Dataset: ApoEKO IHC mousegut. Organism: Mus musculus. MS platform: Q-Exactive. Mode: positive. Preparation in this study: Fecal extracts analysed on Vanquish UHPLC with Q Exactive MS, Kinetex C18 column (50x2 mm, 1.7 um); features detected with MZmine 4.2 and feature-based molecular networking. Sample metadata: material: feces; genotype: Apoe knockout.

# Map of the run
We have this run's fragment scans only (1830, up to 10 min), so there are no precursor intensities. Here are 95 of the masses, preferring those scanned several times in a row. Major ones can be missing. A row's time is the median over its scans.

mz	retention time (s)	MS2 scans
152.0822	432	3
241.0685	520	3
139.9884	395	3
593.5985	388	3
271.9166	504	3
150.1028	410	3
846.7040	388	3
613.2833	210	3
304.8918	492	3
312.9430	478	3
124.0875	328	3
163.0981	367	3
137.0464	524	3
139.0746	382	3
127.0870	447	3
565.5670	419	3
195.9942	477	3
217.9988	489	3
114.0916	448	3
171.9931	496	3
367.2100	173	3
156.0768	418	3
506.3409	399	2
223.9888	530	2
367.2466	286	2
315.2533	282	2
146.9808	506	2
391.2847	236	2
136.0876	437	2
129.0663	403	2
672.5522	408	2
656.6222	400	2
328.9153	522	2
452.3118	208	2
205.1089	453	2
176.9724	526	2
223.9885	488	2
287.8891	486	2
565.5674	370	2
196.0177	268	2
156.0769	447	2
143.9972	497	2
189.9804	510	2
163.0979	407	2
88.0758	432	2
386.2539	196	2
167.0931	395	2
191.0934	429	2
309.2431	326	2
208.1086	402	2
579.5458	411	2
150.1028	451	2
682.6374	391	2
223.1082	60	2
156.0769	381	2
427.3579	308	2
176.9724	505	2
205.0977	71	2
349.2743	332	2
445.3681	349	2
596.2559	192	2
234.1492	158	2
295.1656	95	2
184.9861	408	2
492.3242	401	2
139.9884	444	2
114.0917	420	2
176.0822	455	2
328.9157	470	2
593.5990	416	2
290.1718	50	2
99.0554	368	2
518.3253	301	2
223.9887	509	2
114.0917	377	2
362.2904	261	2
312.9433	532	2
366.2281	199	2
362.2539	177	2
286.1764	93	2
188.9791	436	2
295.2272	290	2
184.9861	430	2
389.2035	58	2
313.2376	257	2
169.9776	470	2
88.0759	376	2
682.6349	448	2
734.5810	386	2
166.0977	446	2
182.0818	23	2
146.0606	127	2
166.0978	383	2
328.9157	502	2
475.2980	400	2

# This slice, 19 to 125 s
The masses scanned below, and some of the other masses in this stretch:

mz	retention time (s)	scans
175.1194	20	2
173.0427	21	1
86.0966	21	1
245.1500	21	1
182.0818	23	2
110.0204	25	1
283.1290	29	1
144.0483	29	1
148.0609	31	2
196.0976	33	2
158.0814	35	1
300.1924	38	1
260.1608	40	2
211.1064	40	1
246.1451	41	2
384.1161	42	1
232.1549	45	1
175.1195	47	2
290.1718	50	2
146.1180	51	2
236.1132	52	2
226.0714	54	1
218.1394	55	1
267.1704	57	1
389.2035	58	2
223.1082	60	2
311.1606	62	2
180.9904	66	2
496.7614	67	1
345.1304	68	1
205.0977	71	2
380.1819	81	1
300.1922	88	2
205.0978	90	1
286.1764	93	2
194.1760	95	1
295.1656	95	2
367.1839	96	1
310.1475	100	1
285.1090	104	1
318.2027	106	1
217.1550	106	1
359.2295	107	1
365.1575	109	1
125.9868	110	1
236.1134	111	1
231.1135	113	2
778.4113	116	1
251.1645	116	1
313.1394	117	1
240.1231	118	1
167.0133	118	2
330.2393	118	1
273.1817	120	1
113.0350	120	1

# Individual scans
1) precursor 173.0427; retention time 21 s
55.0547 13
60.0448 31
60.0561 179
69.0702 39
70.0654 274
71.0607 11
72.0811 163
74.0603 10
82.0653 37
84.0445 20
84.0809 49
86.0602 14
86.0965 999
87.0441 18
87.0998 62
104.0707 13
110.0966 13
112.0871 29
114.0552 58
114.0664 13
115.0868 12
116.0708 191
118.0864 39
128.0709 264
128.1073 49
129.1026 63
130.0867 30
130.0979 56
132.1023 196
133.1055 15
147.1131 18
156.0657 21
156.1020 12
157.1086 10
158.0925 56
Not annotated.

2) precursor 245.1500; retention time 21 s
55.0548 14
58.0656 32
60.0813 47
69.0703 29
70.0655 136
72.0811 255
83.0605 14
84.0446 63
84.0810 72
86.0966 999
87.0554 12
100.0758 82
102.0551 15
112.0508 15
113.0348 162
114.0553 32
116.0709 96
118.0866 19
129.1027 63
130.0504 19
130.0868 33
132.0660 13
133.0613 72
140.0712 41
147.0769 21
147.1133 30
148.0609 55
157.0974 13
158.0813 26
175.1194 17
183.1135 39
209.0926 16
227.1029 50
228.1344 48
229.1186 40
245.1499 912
C11H21N2O4+; most likely C11H20N2O4 as [M+H]+. No structure assigned. Class: Carboxylic acids and derivatives.
Peak assignments:
  60.0813 C3H10N+
  70.0655 C4H8N+
  72.0811 C4H10N+
  84.0446 C4H6NO+
  84.0810 C5H10N+
  86.0966 C5H12N+
  100.0758 C5H10NO+
  113.0348 C4H5N2O2+
  116.0709 C5H10NO2+
  129.1027 C6H13N2O+
  133.0613 C4H9N2O3+
  140.0712 C7H10NO2+
  148.0609 C5H10NO4+
  245.1499 C11H21N2O4+ precursor

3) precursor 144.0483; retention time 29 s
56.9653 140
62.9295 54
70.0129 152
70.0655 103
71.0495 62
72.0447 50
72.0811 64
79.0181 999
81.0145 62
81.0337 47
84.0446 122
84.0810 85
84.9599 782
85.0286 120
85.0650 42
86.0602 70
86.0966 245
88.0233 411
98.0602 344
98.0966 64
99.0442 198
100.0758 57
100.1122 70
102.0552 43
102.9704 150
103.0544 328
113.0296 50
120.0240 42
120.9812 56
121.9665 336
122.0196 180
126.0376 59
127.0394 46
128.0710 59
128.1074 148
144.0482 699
Best ion formula, uncertain: C6H10NOS+. Possibly formed in the source. Much of the strong signal is not assigned to this ion.

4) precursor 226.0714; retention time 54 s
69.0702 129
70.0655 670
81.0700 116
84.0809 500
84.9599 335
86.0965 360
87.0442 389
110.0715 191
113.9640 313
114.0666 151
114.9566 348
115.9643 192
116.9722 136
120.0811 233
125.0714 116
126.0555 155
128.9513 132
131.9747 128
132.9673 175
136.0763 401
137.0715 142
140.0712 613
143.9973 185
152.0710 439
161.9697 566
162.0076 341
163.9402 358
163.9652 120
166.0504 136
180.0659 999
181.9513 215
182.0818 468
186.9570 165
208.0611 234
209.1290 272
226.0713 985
Best ion formula, uncertain: C10H12NO5+.

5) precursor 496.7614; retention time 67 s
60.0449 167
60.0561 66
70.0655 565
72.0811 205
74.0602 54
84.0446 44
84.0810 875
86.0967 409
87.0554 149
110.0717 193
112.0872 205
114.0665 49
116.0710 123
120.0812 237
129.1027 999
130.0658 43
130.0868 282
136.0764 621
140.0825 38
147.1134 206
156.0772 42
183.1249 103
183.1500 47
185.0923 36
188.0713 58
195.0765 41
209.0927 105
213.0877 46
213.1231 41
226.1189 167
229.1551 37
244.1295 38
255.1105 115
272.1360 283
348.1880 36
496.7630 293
By mass alone: 147.1134 C6H15N2O2+, 136.0764 C8H10NO+, 130.0868 C6H12NO2+, 129.1027 C6H13N2O+, 120.0812 C8H10N+, 116.0710 C5H10NO2+, 112.0872 C5H10N3+, 110.0717 C5H8N3+, 87.0554 C3H7N2O+, 86.0967 C5H12N+, 84.0810 C5H10N+, 74.0602 C3H8NO+, 72.0811 C4H10N+, 70.0655 C4H8N+, 60.0449 C2H6NO+.

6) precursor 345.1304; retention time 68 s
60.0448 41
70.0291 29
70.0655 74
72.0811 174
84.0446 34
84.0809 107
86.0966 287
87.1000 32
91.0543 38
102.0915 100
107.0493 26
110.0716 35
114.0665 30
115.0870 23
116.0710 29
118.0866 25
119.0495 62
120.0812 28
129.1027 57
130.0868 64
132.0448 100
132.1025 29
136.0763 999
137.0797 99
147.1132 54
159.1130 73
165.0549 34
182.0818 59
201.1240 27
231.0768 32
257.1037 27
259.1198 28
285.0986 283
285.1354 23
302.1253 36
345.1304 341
By mass alone: 159.1130 C7H15N2O2+, 147.1132 C6H15N2O2+, 136.0763 C8H10NO+, 130.0868 C6H12NO2+, 129.1027 C6H13N2O+, 102.0915 C5H12NO+, 86.0966 C5H12N+, 84.0809 C5H10N+, 72.0811 C4H10N+, 70.0655 C4H8N+. Candidate ion formulas, none certain: C15H25N2O3S2+ 0.38; C14H21N2O8+ 0.38.

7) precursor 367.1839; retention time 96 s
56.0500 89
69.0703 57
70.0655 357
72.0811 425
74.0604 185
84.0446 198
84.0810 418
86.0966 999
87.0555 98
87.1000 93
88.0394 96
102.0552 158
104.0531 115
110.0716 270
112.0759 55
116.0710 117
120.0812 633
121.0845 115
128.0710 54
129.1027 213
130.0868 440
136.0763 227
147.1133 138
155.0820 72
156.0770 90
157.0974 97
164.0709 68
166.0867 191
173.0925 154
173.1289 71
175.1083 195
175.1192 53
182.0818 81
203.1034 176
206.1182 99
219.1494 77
By mass alone: 173.1289 C8H17N2O2+, 173.0925 C7H13N2O3+, 157.0974 C7H13N2O2+, 156.0770 C6H10N3O2+, 155.0820 C7H11N2O2+, 147.1133 C6H15N2O2+, 136.0763 C8H10NO+, 130.0868 C6H12NO2+, 129.1027 C6H13N2O+, 128.0710 C6H10NO2+, 120.0812 C8H10N+, 116.0710 C5H10NO2+, 112.0759 C6H10NO+, 110.0716 C5H8N3+, 102.0552 C4H8NO2+, 88.0394 C3H6NO2+, 87.0555 C3H7N2O+, 86.0966 C5H12N+, 84.0810 C5H10N+, 84.0446 C4H6NO+, 74.0604 C3H8NO+, 72.0811 C4H10N+, 70.0655 C4H8N+, 69.0703 C5H9+, 56.0500 C3H6N+.

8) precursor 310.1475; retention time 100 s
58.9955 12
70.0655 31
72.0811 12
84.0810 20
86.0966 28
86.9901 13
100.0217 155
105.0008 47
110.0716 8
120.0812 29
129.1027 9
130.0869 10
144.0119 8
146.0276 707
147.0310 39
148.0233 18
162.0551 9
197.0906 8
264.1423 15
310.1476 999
Candidate ion formulas, none certain: C16H24NO3S+ 0.90. Top candidate: [M+H]+ of C16H23NO3S. Under C16H24NO3S+: assigned product ions: 146.0276 C5H8NO2S+, 120.0812 C8H10N+, 105.0008 C3H5O2S+, 100.0217 C4H6NS+, 70.0655 C4H8N+.

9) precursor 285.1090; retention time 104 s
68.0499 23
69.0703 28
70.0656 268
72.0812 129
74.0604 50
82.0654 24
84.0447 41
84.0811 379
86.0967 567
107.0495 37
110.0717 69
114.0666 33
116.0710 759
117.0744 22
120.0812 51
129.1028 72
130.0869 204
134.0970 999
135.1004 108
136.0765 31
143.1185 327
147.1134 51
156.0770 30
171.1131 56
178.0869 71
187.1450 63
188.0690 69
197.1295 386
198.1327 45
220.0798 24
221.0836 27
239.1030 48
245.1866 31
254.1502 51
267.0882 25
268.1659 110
Candidate ion formulas, none certain: C12H17N2O6+ 0.76. Top candidate: [M+H]+ of C12H16N2O6. Under C12H17N2O6+: assigned product ions: 239.1030 C11H15N2O4+, 197.1295 C10H17N2O2+, 178.0869 C10H12NO2+, 171.1131 C8H15N2O2+, 134.0970 C9H12N+, 130.0869 C6H12NO2+, 129.1028 C6H13N2O+, 120.0812 C8H10N+, 116.0710 C5H10NO2+, 86.0967 C5H12N+, 84.0811 C5H10N+, 84.0447 C4H6NO+, 74.0604 C3H8NO+, 72.0812 C4H10N+, 70.0656 C4H8N+.

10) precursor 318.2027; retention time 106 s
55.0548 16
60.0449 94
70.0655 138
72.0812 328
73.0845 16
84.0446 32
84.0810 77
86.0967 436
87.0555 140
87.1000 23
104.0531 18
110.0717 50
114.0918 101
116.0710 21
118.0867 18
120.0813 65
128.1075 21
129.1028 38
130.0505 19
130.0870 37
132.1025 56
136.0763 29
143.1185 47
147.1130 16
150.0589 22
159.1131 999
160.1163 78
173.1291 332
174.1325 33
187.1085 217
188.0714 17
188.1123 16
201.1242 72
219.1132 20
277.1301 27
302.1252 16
C14H28N3O5+; most likely C14H27N3O5 as [M+H]+. No structure assigned. Class: Carboxylic acids and derivatives.
Peak assignments:
  60.0449 C2H6NO+
  70.0655 C4H8N+
  72.0812 C4H10N+
  84.0810 C5H10N+
  86.0967 C5H12N+
  87.0555 C3H7N2O+
  110.0717 C5H8N3+
  114.0918 C6H12NO+
  120.0813 C8H10N+
  132.1025 C6H14NO2+
  143.1185 C7H15N2O+
  159.1131 C7H15N2O2+
  173.1291 C8H17N2O2+
  187.1085 C8H15N2O3+
  201.1242 C9H17N2O3+
Ranked candidates for C14H27N3O5 [M+H]+:
  Ser-Val-Ile, CCC(C)C(NC(=O)C(NC(=O)C(N)CO)C(C)C)C(=O)O (20%)
  Ser-Val-Leu, CC(C)CC(NC(=O)C(NC(=O)C(N)CO)C(C)C)C(=O)O (15%)
  Ser-Leu-Val, CC(C)CC(NC(=O)C(N)CO)C(=O)NC(C(=O)O)C(C)C (7%)
  something else (58%)

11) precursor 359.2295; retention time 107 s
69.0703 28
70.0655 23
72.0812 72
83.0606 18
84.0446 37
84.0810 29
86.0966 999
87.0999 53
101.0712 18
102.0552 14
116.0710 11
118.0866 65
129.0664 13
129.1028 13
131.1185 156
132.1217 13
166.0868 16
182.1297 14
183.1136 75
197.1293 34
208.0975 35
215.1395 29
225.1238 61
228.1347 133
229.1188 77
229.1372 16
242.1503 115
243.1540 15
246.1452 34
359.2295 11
[M+H]+ of C16H30N4O5; a weak lead is Ile-Gln-Val, CCC(C)C(N)C(=O)NC(CCC(N)=O)C(=O)NC(C(=O)O)C(C)C or something close to it. Class: Carboxylic acids and derivatives.
Peak assignments:
  72.0812 C4H10N+
  86.0966 C5H12N+
  118.0866 C5H12NO2+
  131.1185 C6H15N2O+
  183.1136 C9H15N2O2+
  225.1238 C11H17N2O3+
  228.1347 C10H18N3O3+
  229.1188 C10H17N2O4+
  242.1503 C11H20N3O3+
  359.2295 C16H31N4O5+ precursor
Ranked candidates for C16H30N4O5 [M+H]+:
  Ile-Gln-Val, CCC(C)C(N)C(=O)NC(CCC(N)=O)C(=O)NC(C(=O)O)C(C)C (38%)
  Leu-Gln-Val, CC(C)CC(N)C(=O)NC(CCC(N)=O)C(=O)NC(C(=O)O)C(C)C (11%)
  something else (51%)

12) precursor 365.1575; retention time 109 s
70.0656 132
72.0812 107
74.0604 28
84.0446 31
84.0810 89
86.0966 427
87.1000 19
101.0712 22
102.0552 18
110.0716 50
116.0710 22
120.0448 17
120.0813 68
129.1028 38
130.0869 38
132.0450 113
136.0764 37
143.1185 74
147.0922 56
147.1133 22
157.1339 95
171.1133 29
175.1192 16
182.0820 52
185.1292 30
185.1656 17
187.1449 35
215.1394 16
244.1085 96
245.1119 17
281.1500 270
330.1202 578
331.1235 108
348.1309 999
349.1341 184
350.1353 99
Precursor loses NH3 to 348.1309, H2O + NH3 to 330.1202. Candidate ion formulas, none certain: C15H21N6O5+ 0.80. Top candidate: [M+H]+ of C15H20N6O5. Under C15H21N6O5+: fragment formulas: 348.1309 C15H18N5O5+, 330.1202 C15H16N5O4+, 244.1085 C13H14N3O2+, 182.0820 C9H12NO3+, 157.1339 C8H17N2O+, 147.0922 C9H11N2+, 143.1185 C7H15N2O+, 132.0450 C8H6NO+, 120.0813 C8H10N+, 110.0716 C5H8N3+, 86.0966 C5H12N+, 84.0810 C5H10N+, 72.0812 C4H10N+, 70.0656 C4H8N+.

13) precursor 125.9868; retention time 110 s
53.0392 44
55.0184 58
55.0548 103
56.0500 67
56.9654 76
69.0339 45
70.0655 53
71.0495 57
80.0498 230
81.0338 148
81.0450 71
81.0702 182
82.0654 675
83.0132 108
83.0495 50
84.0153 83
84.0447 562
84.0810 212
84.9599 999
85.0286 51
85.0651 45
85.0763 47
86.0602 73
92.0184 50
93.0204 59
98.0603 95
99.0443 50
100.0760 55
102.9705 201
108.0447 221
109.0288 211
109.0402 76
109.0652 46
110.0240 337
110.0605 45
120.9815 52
Unassigned.

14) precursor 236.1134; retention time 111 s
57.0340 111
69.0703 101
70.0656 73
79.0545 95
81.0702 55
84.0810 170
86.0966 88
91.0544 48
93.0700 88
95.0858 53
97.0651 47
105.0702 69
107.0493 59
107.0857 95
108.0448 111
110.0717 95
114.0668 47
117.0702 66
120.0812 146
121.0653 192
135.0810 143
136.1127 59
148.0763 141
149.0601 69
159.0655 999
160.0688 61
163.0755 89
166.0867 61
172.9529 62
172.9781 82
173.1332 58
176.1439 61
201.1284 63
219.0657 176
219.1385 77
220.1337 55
Best ion formula, uncertain: C9H18NO6+.
Peak assignments:
  57.0340 C3H5O+
  69.0703 C5H9+
  79.0545 C6H7+
  81.0702 C6H9+
  91.0544 C7H7+
  93.0700 C7H9+
  95.0858 C7H11+
  97.0651 C6H9O+
  105.0702 C8H9+
  107.0493 C7H7O+
  107.0857 C8H11+
  121.0653 C8H9O+
  159.0655 C7H11O4+
Ranked candidates for C9H14O6 [M+NH4]+:
  triacetin, CC(=O)OCC(COC(C)=O)OC(C)=O (36%)
  something else (64%)

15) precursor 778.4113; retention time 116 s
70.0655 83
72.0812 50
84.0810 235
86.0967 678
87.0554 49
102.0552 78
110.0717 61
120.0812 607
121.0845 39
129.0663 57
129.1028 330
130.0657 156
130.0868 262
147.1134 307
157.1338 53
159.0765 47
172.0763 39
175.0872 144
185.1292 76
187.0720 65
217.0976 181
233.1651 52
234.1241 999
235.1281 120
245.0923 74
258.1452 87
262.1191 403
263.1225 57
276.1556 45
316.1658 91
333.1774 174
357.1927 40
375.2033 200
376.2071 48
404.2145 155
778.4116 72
C35H56N9O11+; most likely C35H55N9O11 as [M+H]+. No structure assigned.
Peak assignments:
  70.0655 C4H8N+
  72.0812 C4H10N+
  84.0810 C5H10N+
  86.0967 C5H12N+
  87.0554 C3H7N2O+
  102.0552 C4H8NO2+
  110.0717 C5H8N3+
  120.0812 C8H10N+
  129.0663 C5H9N2O2+
  129.1028 C6H13N2O+
  130.0657 C9H8N+
  130.0868 C6H12NO2+
  147.1134 C6H15N2O2+
  157.1338 C8H17N2O+
  159.0765 C6H11N2O3+
  175.0872 C10H11N2O+
  185.1292 C9H17N2O2+
  187.0720 C7H11N2O4+
  217.0976 C12H13N2O2+
  233.1651 C14H21N2O+
  234.1241 C12H16N3O2+
  245.0923 C13H13N2O3+
  258.1452 C11H20N3O4+
  262.1191 C13H16N3O3+
  276.1556 C11H22N3O5+
  316.1658 C17H22N3O3+
  333.1774 C13H25N4O6+
  778.4116 C35H56N9O11+ precursor

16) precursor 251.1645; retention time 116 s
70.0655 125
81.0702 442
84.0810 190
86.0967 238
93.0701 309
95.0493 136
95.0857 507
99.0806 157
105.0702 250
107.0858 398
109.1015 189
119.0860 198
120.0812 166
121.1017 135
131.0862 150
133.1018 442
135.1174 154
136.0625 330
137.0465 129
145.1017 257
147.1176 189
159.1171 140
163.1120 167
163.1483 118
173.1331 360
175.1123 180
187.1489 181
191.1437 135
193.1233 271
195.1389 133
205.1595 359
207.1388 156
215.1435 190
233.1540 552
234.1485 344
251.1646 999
Precursor loses H2O to 233.1540, 2 H2O to 215.1435, CH2O2 to 205.1595, CH2O2 + H2O to 187.1489. By mass alone: 173.1331 C13H17+, 163.1483 C12H19+, 163.1120 C11H15O+, 159.1171 C12H15+, 147.1176 C11H15+, 145.1017 C11H13+, 135.1174 C10H15+, 133.1018 C10H13+, 131.0862 C10H11+, 121.1017 C9H13+, 119.0860 C9H11+, 109.1015 C8H13+, 107.0858 C8H11+, 105.0702 C8H9+, 99.0806 C6H11O+, 95.0857 C7H11+, 95.0493 C6H7O+, 93.0701 C7H9+, 86.0967 C5H12N+, 84.0810 C5H10N+, 81.0702 C6H9+, 70.0655 C4H8N+.

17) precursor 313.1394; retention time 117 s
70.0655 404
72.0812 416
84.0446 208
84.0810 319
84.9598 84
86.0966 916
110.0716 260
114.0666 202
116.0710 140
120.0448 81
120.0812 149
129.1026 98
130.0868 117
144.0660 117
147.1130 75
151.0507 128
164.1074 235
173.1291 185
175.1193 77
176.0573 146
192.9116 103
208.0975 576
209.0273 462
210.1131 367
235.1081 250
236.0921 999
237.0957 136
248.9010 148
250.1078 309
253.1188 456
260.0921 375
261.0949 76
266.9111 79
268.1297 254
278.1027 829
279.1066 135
Best ion formula, uncertain: C14H21N2O6+.
Peak assignments:
  70.0655 C4H8N+
  72.0812 C4H10N+
  84.0446 C4H6NO+
  84.0810 C5H10N+
  86.0966 C5H12N+
  116.0710 C5H10NO2+
  120.0448 C7H6NO+
  120.0812 C8H10N+
  129.1026 C6H13N2O+
  130.0868 C6H12NO2+
  144.0660 C6H10NO3+
  147.1130 C6H15N2O2+
  151.0507 C7H7N2O2+
  164.1074 C10H14NO+
  173.1291 C8H17N2O2+
  208.0975 C11H14NO3+
  210.1131 C11H16NO3+
  235.1081 C12H15N2O3+
  236.0921 C12H14NO4+
  250.1078 C13H16NO4+
  253.1188 C12H17N2O4+
  260.0921 C14H14NO4+
  278.1027 C14H16NO5+

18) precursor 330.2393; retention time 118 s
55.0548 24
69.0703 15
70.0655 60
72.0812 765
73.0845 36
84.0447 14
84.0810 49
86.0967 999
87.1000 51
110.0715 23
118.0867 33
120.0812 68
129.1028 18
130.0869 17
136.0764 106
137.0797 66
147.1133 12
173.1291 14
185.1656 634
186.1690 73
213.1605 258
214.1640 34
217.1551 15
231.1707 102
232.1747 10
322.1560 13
C16H32N3O4+; most likely C16H31N3O4 as [M+H]+. No structure assigned. Class: Polypeptides.
Peak assignments:
  70.0655 C4H8N+
  72.0812 C4H10N+
  84.0810 C5H10N+
  86.0967 C5H12N+
  120.0812 C8H10N+
  136.0764 C8H10NO+
  185.1656 C10H21N2O+
  213.1605 C11H21N2O2+
  231.1707 C11H23N2O3+
Ranked candidates for C16H31N3O4 [M+H]+:
  Leu-Val-Val, CC(C)CC(N)C(=O)NC(C(=O)NC(C(=O)O)C(C)C)C(C)C (11%)
  Ile-Val-Val, CCC(C)C(N)C(=O)NC(C(=O)NC(C(=O)O)C(C)C)C(C)C (5%)
  Val-Ile-Val, CCC(C)C(NC(=O)C(N)C(C)C)C(=O)NC(C(=O)O)C(C)C (5%)
  Val-Leu-Val, CC(C)CC(NC(=O)C(N)C(C)C)C(=O)NC(C(=O)O)C(C)C (3%)
  something else (76%)

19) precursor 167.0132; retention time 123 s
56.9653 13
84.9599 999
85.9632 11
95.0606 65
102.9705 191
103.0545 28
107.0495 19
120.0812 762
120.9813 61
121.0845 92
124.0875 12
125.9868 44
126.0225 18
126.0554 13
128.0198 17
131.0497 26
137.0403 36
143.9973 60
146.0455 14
Probably not a sample metabolite as such: calcium adduct ion, CaC5H7N2O2+.

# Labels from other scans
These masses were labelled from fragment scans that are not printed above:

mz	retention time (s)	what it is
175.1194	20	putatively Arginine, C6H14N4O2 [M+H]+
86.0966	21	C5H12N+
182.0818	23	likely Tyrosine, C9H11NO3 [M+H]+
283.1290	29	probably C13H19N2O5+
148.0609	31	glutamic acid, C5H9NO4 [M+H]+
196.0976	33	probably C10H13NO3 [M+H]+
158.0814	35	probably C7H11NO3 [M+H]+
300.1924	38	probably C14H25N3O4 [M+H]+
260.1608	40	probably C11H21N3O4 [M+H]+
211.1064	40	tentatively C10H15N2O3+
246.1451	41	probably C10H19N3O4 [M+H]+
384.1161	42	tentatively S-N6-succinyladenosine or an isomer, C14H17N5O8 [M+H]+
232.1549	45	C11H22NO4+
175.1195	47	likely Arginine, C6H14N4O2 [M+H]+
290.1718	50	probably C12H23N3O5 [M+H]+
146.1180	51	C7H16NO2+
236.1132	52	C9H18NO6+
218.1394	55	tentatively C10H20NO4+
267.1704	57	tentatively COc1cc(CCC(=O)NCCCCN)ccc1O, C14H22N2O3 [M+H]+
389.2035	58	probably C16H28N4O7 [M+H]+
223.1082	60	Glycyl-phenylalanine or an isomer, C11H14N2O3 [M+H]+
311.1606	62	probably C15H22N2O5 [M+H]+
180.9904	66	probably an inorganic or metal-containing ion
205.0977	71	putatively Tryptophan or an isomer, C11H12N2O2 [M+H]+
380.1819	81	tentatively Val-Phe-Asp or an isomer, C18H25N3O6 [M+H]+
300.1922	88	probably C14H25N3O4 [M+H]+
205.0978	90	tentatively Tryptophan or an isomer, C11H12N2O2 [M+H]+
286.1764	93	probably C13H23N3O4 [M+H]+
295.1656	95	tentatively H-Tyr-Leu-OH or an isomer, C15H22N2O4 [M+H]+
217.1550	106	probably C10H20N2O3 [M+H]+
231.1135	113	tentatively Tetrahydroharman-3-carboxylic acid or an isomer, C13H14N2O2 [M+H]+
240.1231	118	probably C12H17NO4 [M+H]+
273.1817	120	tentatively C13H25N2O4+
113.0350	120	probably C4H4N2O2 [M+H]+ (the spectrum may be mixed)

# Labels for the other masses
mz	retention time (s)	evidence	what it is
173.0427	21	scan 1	not assigned
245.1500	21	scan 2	probably C11H20N2O4 [M+H]+
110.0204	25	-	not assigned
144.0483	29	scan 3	tentatively C6H10NOS+ (the spectrum may be mixed)
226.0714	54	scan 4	tentatively C10H12NO5+
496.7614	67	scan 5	not assigned
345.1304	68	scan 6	not assigned
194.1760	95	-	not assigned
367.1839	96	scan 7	not assigned
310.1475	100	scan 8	not assigned
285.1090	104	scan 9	not assigned
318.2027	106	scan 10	probably C14H27N3O5 [M+H]+
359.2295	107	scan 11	tentatively Ile-Gln-Val or an isomer, C16H30N4O5 [M+H]+
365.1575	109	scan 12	not assigned
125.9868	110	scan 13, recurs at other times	not assigned (perhaps background, or a peak's tail)
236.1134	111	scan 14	tentatively C9H18NO6+
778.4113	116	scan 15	probably C35H55N9O11 [M+H]+
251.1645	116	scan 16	not assigned
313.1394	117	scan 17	tentatively C14H21N2O6+
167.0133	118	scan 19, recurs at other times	probably a calcium adduct ion (perhaps background, or a peak's tail)
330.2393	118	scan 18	probably C16H31N3O4 [M+H]+